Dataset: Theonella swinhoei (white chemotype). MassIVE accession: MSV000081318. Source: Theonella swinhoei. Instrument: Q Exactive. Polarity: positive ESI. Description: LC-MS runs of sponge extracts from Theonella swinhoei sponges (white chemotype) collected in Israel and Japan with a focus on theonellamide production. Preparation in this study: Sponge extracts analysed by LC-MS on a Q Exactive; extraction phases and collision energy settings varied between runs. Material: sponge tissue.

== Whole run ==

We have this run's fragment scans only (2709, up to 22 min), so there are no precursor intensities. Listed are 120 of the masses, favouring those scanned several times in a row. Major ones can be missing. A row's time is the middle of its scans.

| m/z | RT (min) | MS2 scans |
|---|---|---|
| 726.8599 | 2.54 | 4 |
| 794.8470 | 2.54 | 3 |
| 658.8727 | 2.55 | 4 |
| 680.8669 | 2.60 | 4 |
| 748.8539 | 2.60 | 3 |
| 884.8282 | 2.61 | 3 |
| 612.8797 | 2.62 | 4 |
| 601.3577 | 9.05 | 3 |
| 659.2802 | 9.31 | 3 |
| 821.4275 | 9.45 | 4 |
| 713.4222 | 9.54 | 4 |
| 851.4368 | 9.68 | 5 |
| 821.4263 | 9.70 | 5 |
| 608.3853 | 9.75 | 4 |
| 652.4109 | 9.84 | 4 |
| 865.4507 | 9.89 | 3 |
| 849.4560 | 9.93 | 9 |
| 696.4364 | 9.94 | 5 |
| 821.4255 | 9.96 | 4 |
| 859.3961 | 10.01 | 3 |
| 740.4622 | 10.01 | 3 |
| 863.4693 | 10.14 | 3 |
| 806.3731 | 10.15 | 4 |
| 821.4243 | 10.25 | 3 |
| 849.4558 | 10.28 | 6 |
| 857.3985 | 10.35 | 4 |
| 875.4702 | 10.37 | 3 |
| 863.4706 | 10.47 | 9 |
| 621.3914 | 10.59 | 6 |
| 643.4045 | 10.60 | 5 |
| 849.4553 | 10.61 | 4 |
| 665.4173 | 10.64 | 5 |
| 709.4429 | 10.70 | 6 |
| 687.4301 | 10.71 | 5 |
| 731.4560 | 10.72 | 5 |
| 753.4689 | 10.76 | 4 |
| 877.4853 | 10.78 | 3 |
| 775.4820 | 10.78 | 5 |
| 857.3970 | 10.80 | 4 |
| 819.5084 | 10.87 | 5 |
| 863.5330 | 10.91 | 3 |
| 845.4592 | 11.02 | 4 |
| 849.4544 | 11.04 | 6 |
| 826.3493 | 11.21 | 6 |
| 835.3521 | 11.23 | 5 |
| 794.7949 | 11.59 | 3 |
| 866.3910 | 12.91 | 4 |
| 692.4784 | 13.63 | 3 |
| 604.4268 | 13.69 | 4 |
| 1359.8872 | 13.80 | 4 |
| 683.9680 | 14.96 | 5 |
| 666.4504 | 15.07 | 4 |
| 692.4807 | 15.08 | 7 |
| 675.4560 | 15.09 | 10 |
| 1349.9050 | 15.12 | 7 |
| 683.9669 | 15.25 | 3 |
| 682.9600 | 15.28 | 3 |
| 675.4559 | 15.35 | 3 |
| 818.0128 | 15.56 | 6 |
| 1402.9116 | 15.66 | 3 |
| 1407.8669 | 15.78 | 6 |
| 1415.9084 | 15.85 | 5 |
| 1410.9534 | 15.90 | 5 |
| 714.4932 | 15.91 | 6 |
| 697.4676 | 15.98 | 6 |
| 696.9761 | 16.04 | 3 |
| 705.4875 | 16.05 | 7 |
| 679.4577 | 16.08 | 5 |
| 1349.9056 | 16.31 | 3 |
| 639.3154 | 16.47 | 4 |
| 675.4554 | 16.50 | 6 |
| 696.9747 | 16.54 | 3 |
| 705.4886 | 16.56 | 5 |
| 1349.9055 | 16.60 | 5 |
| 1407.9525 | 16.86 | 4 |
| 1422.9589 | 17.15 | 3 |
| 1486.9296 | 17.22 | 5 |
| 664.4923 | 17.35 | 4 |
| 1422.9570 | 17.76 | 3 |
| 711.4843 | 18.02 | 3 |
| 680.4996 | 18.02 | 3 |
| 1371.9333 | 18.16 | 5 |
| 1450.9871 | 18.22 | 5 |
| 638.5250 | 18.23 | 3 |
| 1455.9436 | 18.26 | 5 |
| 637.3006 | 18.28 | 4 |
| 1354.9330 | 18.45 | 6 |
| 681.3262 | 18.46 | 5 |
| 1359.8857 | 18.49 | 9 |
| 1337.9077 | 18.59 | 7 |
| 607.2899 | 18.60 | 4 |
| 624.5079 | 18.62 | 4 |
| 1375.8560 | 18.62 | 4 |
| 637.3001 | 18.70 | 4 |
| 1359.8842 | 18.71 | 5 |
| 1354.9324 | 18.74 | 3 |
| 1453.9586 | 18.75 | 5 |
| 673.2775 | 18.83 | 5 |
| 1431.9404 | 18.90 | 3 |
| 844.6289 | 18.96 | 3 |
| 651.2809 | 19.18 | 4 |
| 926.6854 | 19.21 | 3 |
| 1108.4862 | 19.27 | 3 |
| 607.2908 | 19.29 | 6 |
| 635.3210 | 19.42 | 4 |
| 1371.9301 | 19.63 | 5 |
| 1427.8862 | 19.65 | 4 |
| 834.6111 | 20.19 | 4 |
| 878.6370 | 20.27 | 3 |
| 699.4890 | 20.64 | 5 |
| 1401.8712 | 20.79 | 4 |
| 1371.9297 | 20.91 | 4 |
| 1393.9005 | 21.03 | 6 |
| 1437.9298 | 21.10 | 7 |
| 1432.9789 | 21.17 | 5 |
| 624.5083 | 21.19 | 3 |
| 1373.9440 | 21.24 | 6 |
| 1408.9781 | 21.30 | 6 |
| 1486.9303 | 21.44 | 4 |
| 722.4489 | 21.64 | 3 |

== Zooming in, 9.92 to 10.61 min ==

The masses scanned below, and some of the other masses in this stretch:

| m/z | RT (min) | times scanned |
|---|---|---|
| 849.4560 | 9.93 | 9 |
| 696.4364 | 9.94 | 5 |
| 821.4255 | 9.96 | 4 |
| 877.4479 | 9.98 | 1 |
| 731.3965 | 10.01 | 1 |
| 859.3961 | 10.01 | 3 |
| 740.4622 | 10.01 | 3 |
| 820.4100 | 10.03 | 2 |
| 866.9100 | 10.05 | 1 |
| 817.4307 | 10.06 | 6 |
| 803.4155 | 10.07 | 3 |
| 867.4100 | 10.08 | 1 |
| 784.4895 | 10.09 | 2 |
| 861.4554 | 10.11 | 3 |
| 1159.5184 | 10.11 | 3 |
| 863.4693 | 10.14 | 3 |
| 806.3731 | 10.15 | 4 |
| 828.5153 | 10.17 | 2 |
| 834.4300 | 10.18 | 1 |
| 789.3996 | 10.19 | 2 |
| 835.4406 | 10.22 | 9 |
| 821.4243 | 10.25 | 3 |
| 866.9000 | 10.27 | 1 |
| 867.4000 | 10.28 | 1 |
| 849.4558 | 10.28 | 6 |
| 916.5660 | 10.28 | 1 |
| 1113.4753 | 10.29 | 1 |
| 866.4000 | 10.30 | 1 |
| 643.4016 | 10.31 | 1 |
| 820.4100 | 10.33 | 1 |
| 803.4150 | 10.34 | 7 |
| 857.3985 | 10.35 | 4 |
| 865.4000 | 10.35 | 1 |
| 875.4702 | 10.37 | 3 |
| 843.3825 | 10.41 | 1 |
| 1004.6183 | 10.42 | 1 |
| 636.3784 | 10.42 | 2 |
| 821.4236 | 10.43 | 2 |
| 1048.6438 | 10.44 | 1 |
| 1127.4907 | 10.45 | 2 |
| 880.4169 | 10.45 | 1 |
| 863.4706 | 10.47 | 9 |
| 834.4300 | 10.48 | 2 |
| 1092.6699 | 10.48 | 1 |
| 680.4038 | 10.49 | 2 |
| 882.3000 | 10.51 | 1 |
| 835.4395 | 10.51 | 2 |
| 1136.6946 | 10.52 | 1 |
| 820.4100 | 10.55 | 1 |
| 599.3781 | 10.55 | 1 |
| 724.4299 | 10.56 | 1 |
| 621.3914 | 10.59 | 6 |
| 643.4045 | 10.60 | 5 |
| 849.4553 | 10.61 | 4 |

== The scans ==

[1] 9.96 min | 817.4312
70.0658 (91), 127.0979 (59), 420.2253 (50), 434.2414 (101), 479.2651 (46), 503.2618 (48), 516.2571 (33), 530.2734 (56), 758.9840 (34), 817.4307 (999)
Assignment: Small ions: 127.0979 C5H11N4+, 70.0658 C4H8N+. Possible markers: 70.0658 (proline immonium).

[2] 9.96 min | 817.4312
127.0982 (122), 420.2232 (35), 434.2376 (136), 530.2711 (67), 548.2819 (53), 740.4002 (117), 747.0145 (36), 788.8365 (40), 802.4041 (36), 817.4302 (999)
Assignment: Small ions: 127.0982 C5H11N4+.

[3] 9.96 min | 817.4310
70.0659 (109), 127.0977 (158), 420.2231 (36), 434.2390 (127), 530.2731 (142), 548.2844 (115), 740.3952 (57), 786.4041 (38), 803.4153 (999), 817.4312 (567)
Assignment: Small ions: 127.0977 C5H11N4+, 70.0659 C4H8N+.

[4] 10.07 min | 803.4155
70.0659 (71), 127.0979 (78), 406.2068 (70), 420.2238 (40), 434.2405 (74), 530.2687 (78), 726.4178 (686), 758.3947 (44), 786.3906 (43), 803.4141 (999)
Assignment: Small ions: 127.0979 C5H11N4+, 70.0659 C4H8N+.

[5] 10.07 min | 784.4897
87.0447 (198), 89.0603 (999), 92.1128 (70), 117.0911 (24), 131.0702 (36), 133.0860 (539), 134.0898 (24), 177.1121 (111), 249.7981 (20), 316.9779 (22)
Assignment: [M+NH4]+ of C34H70O18, probably HO-PEG17-OH, OCCOCCOCCOCCOCCOCCOCCOCCOCCOCCOCCOCCOCCOCCOCCOCCOCCO. (p = 0.87).
Candidates for C34H70O18 [M+NH4]+, with the chance of each: HO-PEG17-OH, OCCOCCOCCOCCOCCOCCOCCOCCOCCOCCOCCOCCOCCOCCOCCOCCOCCO 0.87; not listed 0.13
Assigned peaks: m/z 87.0447 C4H7O2+; m/z 89.0603 C4H9O2+ (piece *CCOCCO); m/z 133.0860 C6H13O3+ (piece *CCOCCOCCO); m/z 177.1121 C8H17O4+ (piece *CCOCCOCCOCCO)

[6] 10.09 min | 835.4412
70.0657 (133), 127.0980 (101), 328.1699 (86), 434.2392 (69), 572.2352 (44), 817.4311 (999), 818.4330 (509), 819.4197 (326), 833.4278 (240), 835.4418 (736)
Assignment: Small ions: 127.0980 C5H11N4+, 70.0657 C4H8N+.

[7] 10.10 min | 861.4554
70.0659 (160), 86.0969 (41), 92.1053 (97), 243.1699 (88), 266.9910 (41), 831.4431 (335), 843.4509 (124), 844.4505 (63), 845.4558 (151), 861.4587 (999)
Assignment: Losses from the precursor: H2O to 843.4509. Small ions: 86.0969 C5H12N+, 70.0659 C4H8N+. Possible markers: 70.0659 (proline immonium).

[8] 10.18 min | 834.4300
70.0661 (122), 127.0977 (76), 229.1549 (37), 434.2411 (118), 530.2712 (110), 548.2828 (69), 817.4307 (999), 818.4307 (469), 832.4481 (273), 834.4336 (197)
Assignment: Small ions: 127.0977 C5H11N4+, 70.0661 C4H8N+.

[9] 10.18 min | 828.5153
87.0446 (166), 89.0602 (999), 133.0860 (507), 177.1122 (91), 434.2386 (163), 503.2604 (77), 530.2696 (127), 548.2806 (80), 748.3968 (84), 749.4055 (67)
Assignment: Tentatively OCCOCCOCCOCCOCCOCCOCCOCCOCCOCCOCCOCCOCCOCCOCCOCCOCCOCCO (C36H74O19, [M+NH4]+). (p = 0.67).
Candidates for C36H74O19 [M+NH4]+, with the chance of each: OCCOCCOCCOCCOCCOCCOCCOCCOCCOCCOCCOCCOCCOCCOCCOCCOCCOCCO 0.67; not listed 0.33
Assigned peaks: m/z 87.0446 C4H7O2+; m/z 89.0602 C4H9O2+; m/z 133.0860 C6H13O3+; m/z 177.1122 C8H17O4+; m/z 434.2386 C20H36NO9+

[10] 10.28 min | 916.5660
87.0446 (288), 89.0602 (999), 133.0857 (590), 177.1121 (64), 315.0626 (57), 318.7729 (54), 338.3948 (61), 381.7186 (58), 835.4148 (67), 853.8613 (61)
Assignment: [M+NH4]+ of C40H82O21, probably OCCOCCOCCOCCOCCOCCOCCOCCOCCOCCOCCOCCOCCOCCOCCOCCOCCOCCOCCOCCO. (p = 0.75).
Candidates for C40H82O21 [M+NH4]+, with the chance of each: OCCOCCOCCOCCOCCOCCOCCOCCOCCOCCOCCOCCOCCOCCOCCOCCOCCOCCOCCOCCO 0.75; not listed 0.25
Assigned peaks: m/z 87.0446 C4H7O2+; m/z 89.0602 C4H9O2+ (piece *CCOCCO); m/z 133.0857 C6H13O3+ (piece *CCOCCOCCO); m/z 177.1121 C8H17O4+ (piece *CCOCCOCCOCCO)

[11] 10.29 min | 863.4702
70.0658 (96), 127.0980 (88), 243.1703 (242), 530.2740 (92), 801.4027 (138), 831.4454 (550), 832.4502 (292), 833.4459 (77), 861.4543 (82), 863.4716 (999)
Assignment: Losses from the precursor: CH4O to 831.4454. Small ions: 127.0980 C5H11N4+, 70.0658 C4H8N+. Possible markers: 70.0658 (proline immonium).

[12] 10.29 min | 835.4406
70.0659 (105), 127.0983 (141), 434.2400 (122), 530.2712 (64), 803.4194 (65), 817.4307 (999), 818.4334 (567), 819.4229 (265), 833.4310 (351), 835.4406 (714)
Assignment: Small ions: 127.0983 C5H11N4+, 70.0659 C4H8N+.

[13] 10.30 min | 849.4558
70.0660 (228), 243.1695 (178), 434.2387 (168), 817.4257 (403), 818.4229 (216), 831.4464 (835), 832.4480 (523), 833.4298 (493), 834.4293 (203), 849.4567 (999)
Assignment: Losses from the precursor: H2O to 831.4464. Small ions: 70.0660 C4H8N+. Possible markers: 70.0660 (proline immonium).

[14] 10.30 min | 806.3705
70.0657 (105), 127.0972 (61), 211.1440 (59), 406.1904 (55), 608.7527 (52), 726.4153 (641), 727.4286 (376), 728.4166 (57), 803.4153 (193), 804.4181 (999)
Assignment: Losses from the precursor: SO3 to 726.4153. Small ions: 70.0657 C4H8N+.

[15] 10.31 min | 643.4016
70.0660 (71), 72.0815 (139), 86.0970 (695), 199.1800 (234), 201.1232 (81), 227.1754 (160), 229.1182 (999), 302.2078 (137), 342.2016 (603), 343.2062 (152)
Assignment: Small ions: 86.0970 C5H12N+, 72.0815 C4H10N+, 70.0660 C4H8N+. Possible markers: 86.0970 (leucine or isoleucine immonium).

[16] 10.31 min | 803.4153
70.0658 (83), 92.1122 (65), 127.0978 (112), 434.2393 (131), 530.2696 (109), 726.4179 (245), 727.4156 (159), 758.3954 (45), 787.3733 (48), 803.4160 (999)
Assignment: Losses from the precursor: CH3NO to 758.3954. Small ions: 127.0978 C5H11N4+, 70.0658 C4H8N+. Possible markers: 70.0658 (proline immonium).

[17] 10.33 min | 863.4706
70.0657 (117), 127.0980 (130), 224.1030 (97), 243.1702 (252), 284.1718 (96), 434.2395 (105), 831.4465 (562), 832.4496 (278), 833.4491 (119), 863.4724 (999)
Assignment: Losses from the precursor: CH4O to 831.4465. Small ions: 127.0980 C5H11N4+, 70.0657 C4H8N+. Possible markers: 70.0657 (proline immonium).

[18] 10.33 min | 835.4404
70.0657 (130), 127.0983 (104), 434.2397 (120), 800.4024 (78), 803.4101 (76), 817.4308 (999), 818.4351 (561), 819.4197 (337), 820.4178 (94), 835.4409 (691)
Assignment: Small ions: 127.0983 C5H11N4+, 70.0657 C4H8N+.

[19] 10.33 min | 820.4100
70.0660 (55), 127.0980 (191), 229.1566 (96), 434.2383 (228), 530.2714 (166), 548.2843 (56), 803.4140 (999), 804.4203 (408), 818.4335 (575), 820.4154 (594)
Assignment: Small ions: 127.0980 C5H11N4+, 70.0660 C4H8N+.

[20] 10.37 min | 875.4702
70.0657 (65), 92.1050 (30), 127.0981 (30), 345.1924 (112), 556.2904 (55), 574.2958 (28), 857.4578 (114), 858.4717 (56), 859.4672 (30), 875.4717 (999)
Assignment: Small ions: 127.0981 C5H11N4+, 70.0657 C4H8N+. Possible markers: 70.0657 (proline immonium).

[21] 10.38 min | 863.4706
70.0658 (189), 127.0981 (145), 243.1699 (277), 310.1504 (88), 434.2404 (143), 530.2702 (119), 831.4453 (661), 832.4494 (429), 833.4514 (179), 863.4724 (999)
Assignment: Small ions: 127.0981 C5H11N4+, 70.0658 C4H8N+. Possible markers: 70.0658 (proline immonium).

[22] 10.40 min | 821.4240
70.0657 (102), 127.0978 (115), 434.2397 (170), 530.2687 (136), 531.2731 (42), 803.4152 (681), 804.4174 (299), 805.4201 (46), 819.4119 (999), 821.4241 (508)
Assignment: Losses from the precursor: H2O to 803.4152. Small ions: 127.0978 C5H11N4+, 70.0657 C4H8N+.

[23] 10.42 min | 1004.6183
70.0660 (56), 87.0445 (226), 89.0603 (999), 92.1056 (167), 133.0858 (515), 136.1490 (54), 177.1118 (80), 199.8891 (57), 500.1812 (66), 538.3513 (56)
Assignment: [M+NH4]+ of C44H90O23, probably OCCOCCOCCOCCOCCOCCOCCOCCOCCOCCOCCOCCOCCOCCOCCOCCOCCOCCOCCOCCOCCOCCO. (p = 0.72).
Candidates for C44H90O23 [M+NH4]+, with the chance of each: OCCOCCOCCOCCOCCOCCOCCOCCOCCOCCOCCOCCOCCOCCOCCOCCOCCOCCOCCOCCOCCOCCO 0.72; not listed 0.28
Assigned peaks: m/z 87.0445 C4H7O2+; m/z 89.0603 C4H9O2+ (piece *CCOCCO); m/z 133.0858 C6H13O3+ (piece *CCOCCOCCO)

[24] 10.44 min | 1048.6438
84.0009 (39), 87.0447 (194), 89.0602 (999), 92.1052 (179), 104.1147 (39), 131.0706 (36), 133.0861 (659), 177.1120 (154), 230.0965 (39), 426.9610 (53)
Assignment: Tentatively OCCOCCOCCOCCOCCOCCOCCOCCOCCOCCOCCOCCOCCOCCOCCOCCOCCOCCOCCOCCOCCOCCOCCO (C46H94O24, [M+NH4]+). (p = 0.65).
Candidates for C46H94O24 [M+NH4]+, with the chance of each: OCCOCCOCCOCCOCCOCCOCCOCCOCCOCCOCCOCCOCCOCCOCCOCCOCCOCCOCCOCCOCCOCCOCCO 0.65; not listed 0.35
Assigned peaks: m/z 87.0447 C4H7O2+; m/z 89.0602 C4H9O2+; m/z 133.0861 C6H13O3+; m/z 177.1120 C8H17O4+

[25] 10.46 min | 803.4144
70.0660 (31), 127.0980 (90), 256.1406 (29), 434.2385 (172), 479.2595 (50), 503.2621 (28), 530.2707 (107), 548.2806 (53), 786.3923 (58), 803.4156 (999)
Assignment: Losses from the precursor: NH3 to 786.3923. Small ions: 127.0980 C5H11N4+, 70.0660 C4H8N+. Possible markers: 70.0660 (proline immonium).

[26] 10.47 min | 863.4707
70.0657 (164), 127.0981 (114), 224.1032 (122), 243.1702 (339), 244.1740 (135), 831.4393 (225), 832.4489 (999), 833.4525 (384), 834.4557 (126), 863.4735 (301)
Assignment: Small ions: 127.0981 C5H11N4+, 70.0657 C4H8N+. Possible markers: 70.0657 (proline immonium).

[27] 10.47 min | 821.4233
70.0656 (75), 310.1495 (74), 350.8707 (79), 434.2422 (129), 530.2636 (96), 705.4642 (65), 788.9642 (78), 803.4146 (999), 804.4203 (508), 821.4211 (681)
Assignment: Losses from the precursor: H2O to 803.4146. Small ions: 70.0656 C4H8N+.

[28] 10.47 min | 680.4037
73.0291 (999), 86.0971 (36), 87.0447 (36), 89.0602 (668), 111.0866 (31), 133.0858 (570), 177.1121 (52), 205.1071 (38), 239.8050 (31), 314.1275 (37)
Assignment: C29H62NO16+; most likely C29H58O16 as [M+NH4]+. No structure assigned. (p = 0.89). Likely class: Carboxylic acids and derivatives.
Candidates for C29H58O16 [M+NH4]+, with the chance of each: O=COCCOCCOCCOCCOCCOCCOCCOCCOCCOCCOCCOCCOCCOCCO (in silico) 0.18; O=C(O)CCOCCOCCOCCOCCOCCOCCOCCOCCOCCOCCOCCOCCOCCO 0.07; COC(=O)COCCOCCOCCOCCOCCOCCOCCOCCOCCOCCOCCOCCOCCO 0.04; not listed 0.71
Assigned peaks: m/z 73.0291 C3H5O2+; m/z 89.0602 C4H9O2+; m/z 133.0858 C6H13O3+; m/z 177.1121 C8H17O4+

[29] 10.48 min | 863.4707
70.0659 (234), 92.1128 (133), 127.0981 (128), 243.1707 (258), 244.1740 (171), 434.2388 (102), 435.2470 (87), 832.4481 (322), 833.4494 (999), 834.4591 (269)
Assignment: Small ions: 127.0981 C5H11N4+, 70.0659 C4H8N+. Possible markers: 70.0659 (proline immonium).

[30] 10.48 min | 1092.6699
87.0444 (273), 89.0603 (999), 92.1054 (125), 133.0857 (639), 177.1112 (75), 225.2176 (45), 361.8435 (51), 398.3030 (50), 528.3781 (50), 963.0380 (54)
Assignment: Tentatively OCCOCCOCCOCCOCCOCCOCCOCCOCCOCCOCCOCCOCCOCCOCCOCCOCCOCCOCCOCCOCCOCCOCCOCCO (C48H98O25, [M+NH4]+). (p = 0.69).
Candidates for C48H98O25 [M+NH4]+, with the chance of each: OCCOCCOCCOCCOCCOCCOCCOCCOCCOCCOCCOCCOCCOCCOCCOCCOCCOCCOCCOCCOCCOCCOCCOCCO 0.69; not listed 0.31
Assigned peaks: m/z 87.0444 C4H7O2+; m/z 89.0603 C4H9O2+; m/z 133.0857 C6H13O3+

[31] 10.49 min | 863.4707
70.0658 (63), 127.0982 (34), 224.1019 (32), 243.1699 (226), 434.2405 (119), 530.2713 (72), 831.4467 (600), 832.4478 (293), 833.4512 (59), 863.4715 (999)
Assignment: Losses from the precursor: CH4O to 831.4467. Small ions: 127.0982 C5H11N4+, 70.0658 C4H8N+.

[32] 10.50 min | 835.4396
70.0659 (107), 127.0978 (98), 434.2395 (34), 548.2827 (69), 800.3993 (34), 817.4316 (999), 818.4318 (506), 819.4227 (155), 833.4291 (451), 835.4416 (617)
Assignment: Losses from the precursor: H2O to 817.4316. Small ions: 127.0978 C5H11N4+, 70.0659 C4H8N+.

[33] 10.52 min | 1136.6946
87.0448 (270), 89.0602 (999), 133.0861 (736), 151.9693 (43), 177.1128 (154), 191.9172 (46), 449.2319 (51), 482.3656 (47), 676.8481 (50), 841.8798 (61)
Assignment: Tentatively OCCOCCOCCOCCOCCOCCOCCOCCOCCOCCOCCOCCOCCOCCOCCOCCOCCOCCOCCOCCOCCOCCOCCOCCOCCO (C50H102O26, [M+NH4]+). (p = 0.65).
Candidates for C50H102O26 [M+NH4]+, with the chance of each: OCCOCCOCCOCCOCCOCCOCCOCCOCCOCCOCCOCCOCCOCCOCCOCCOCCOCCOCCOCCOCCOCCOCCOCCOCCO 0.65; not listed 0.35
Assigned peaks: m/z 87.0448 C4H7O2+; m/z 89.0602 C4H9O2+; m/z 133.0861 C6H13O3+; m/z 177.1128 C8H17O4+; m/z 482.3656 C31H48NO3+

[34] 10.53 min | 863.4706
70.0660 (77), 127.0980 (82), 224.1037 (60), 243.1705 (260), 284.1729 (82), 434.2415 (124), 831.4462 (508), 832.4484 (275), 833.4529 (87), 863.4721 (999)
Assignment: Losses from the precursor: CH4O to 831.4462. Small ions: 127.0980 C5H11N4+, 70.0660 C4H8N+. Possible markers: 70.0660 (proline immonium).

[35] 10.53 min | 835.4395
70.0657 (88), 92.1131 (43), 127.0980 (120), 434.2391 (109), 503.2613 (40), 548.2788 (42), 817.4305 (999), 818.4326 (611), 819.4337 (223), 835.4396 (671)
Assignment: Losses from the precursor: H2O to 817.4305. Small ions: 127.0980 C5H11N4+, 70.0657 C4H8N+.

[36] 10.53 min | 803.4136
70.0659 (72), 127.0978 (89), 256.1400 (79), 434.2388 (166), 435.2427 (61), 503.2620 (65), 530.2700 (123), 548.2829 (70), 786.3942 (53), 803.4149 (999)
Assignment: Small ions: 127.0978 C5H11N4+, 70.0659 C4H8N+. Possible markers: 70.0659 (proline immonium).

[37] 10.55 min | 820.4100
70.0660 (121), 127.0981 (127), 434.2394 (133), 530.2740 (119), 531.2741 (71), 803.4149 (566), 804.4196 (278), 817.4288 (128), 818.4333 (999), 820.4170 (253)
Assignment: Small ions: 127.0981 C5H11N4+, 70.0660 C4H8N+.

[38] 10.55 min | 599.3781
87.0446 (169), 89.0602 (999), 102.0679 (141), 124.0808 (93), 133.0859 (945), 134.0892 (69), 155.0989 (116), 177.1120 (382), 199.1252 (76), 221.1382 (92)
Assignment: Small ions: 89.0602 C4H9O2+, 87.0446 C4H7O2+. Possible markers: 89.0602 (polyethylene glycol unit).

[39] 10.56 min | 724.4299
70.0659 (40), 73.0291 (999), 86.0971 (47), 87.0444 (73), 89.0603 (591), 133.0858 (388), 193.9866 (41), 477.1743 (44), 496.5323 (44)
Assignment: C31H66NO17+; most likely C31H62O17 as [M+NH4]+. No structure assigned. (p = 0.81).
Candidates for C31H62O17 [M+NH4]+, with the chance of each: O=C(O)CCOCCOCCOCCOCCOCCOCCOCCOCCOCCOCCOCCOCCOCCOCCO 0.15; O=COCCOCCOCCOCCOCCOCCOCCOCCOCCOCCOCCOCCOCCOCCOCCO (in silico) 0.10; COC(=O)COCCOCCOCCOCCOCCOCCOCCOCCOCCOCCOCCOCCOCCOCCO 0.08; not listed 0.67
Assigned peaks: m/z 73.0291 C3H5O2+; m/z 87.0444 C4H7O2+; m/z 89.0603 C4H9O2+; m/z 133.0858 C6H13O3+

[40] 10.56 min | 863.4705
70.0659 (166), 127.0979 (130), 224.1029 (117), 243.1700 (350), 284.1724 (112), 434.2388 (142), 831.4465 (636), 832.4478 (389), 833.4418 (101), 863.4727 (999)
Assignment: Losses from the precursor: CH4O to 831.4465. Small ions: 127.0979 C5H11N4+, 70.0659 C4H8N+. Possible markers: 70.0659 (proline immonium).

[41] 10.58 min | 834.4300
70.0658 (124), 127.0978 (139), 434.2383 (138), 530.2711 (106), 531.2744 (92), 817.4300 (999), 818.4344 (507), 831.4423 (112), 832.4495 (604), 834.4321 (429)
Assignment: Small ions: 127.0978 C5H11N4+, 70.0658 C4H8N+.

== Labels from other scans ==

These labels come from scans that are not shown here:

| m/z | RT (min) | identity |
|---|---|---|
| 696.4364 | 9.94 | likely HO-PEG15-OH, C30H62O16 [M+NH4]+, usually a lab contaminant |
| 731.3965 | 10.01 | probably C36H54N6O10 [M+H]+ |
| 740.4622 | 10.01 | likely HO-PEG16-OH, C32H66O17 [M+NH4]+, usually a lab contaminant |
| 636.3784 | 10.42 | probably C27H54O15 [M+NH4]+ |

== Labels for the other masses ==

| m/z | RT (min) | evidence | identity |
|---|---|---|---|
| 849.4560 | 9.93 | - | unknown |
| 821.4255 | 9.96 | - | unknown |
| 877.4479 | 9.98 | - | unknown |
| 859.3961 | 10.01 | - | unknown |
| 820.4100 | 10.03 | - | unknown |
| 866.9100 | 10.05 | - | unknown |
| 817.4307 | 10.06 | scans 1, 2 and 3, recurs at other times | unknown (perhaps background, or a peak's tail) |
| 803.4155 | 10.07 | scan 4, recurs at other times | unknown (perhaps background, or a peak's tail) |
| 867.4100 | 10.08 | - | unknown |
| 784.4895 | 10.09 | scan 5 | likely HO-PEG17-OH, C34H70O18 [M+NH4]+, usually a lab contaminant |
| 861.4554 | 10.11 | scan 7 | unknown |
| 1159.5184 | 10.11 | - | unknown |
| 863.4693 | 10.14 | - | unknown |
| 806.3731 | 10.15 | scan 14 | unknown |
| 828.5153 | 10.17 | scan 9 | tentatively OCCOCCOCCOCCOCCOCCOCCOCCOCCOCCOCCOCCOCCOCCOCCOCCOCCOCCO, C36H74O19 [M+NH4]+, usually a lab contaminant |
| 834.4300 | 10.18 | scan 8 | unknown |
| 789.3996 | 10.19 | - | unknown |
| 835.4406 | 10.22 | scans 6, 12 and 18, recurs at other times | unknown (perhaps background, or a peak's tail) |
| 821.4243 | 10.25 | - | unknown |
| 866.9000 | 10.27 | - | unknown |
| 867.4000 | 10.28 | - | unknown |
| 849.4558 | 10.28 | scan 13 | unknown |
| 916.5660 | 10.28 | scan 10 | likely OCCOCCOCCOCCOCCOCCOCCOCCOCCOCCOCCOCCOCCOCCOCCOCCOCCOCCOCCOCCO, C40H82O21 [M+NH4]+, usually a lab contaminant |
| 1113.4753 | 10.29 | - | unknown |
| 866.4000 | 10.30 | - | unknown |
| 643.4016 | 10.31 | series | likely a PEG-type polymer or detergent, one of a series with steps of C2H4O |
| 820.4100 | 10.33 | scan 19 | unknown |
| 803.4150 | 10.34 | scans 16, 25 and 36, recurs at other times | unknown (perhaps background, or a peak's tail) |
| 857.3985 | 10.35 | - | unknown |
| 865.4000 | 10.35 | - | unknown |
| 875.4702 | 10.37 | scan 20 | unknown |
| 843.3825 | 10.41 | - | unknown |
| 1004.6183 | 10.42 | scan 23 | likely OCCOCCOCCOCCOCCOCCOCCOCCOCCOCCOCCOCCOCCOCCOCCOCCOCCOCCOCCOCCOCCOCCO, C44H90O23 [M+NH4]+, usually a lab contaminant |
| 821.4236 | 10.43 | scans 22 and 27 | unknown |
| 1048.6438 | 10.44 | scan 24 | tentatively OCCOCCOCCOCCOCCOCCOCCOCCOCCOCCOCCOCCOCCOCCOCCOCCOCCOCCOCCOCCOCCOCCOCCO, C46H94O24 [M+NH4]+, usually a lab contaminant |
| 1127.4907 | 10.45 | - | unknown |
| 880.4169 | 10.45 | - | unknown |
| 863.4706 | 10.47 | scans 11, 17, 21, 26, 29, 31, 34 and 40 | unknown |
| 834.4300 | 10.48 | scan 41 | unknown |
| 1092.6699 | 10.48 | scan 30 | tentatively OCCOCCOCCOCCOCCOCCOCCOCCOCCOCCOCCOCCOCCOCCOCCOCCOCCOCCOCCOCCOCCOCCOCCOCCO, C48H98O25 [M+NH4]+, usually a lab contaminant |
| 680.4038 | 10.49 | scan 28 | probably C29H58O16 [M+NH4]+ |
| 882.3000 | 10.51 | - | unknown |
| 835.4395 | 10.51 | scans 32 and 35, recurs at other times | unknown (perhaps background, or a peak's tail) |
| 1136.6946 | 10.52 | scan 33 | tentatively OCCOCCOCCOCCOCCOCCOCCOCCOCCOCCOCCOCCOCCOCCOCCOCCOCCOCCOCCOCCOCCOCCOCCOCCOCCO, C50H102O26 [M+NH4]+, usually a lab contaminant |
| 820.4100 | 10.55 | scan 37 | unknown |
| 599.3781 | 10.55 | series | likely a PEG-type polymer or detergent, one of a series with steps of C2H4O |
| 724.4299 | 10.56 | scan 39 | probably C31H62O17 [M+NH4]+ |
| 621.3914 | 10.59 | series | likely a PEG-type polymer or detergent, one of a series with steps of C2H4O |
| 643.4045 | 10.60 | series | likely a PEG-type polymer or detergent, one of a series with steps of C2H4O |
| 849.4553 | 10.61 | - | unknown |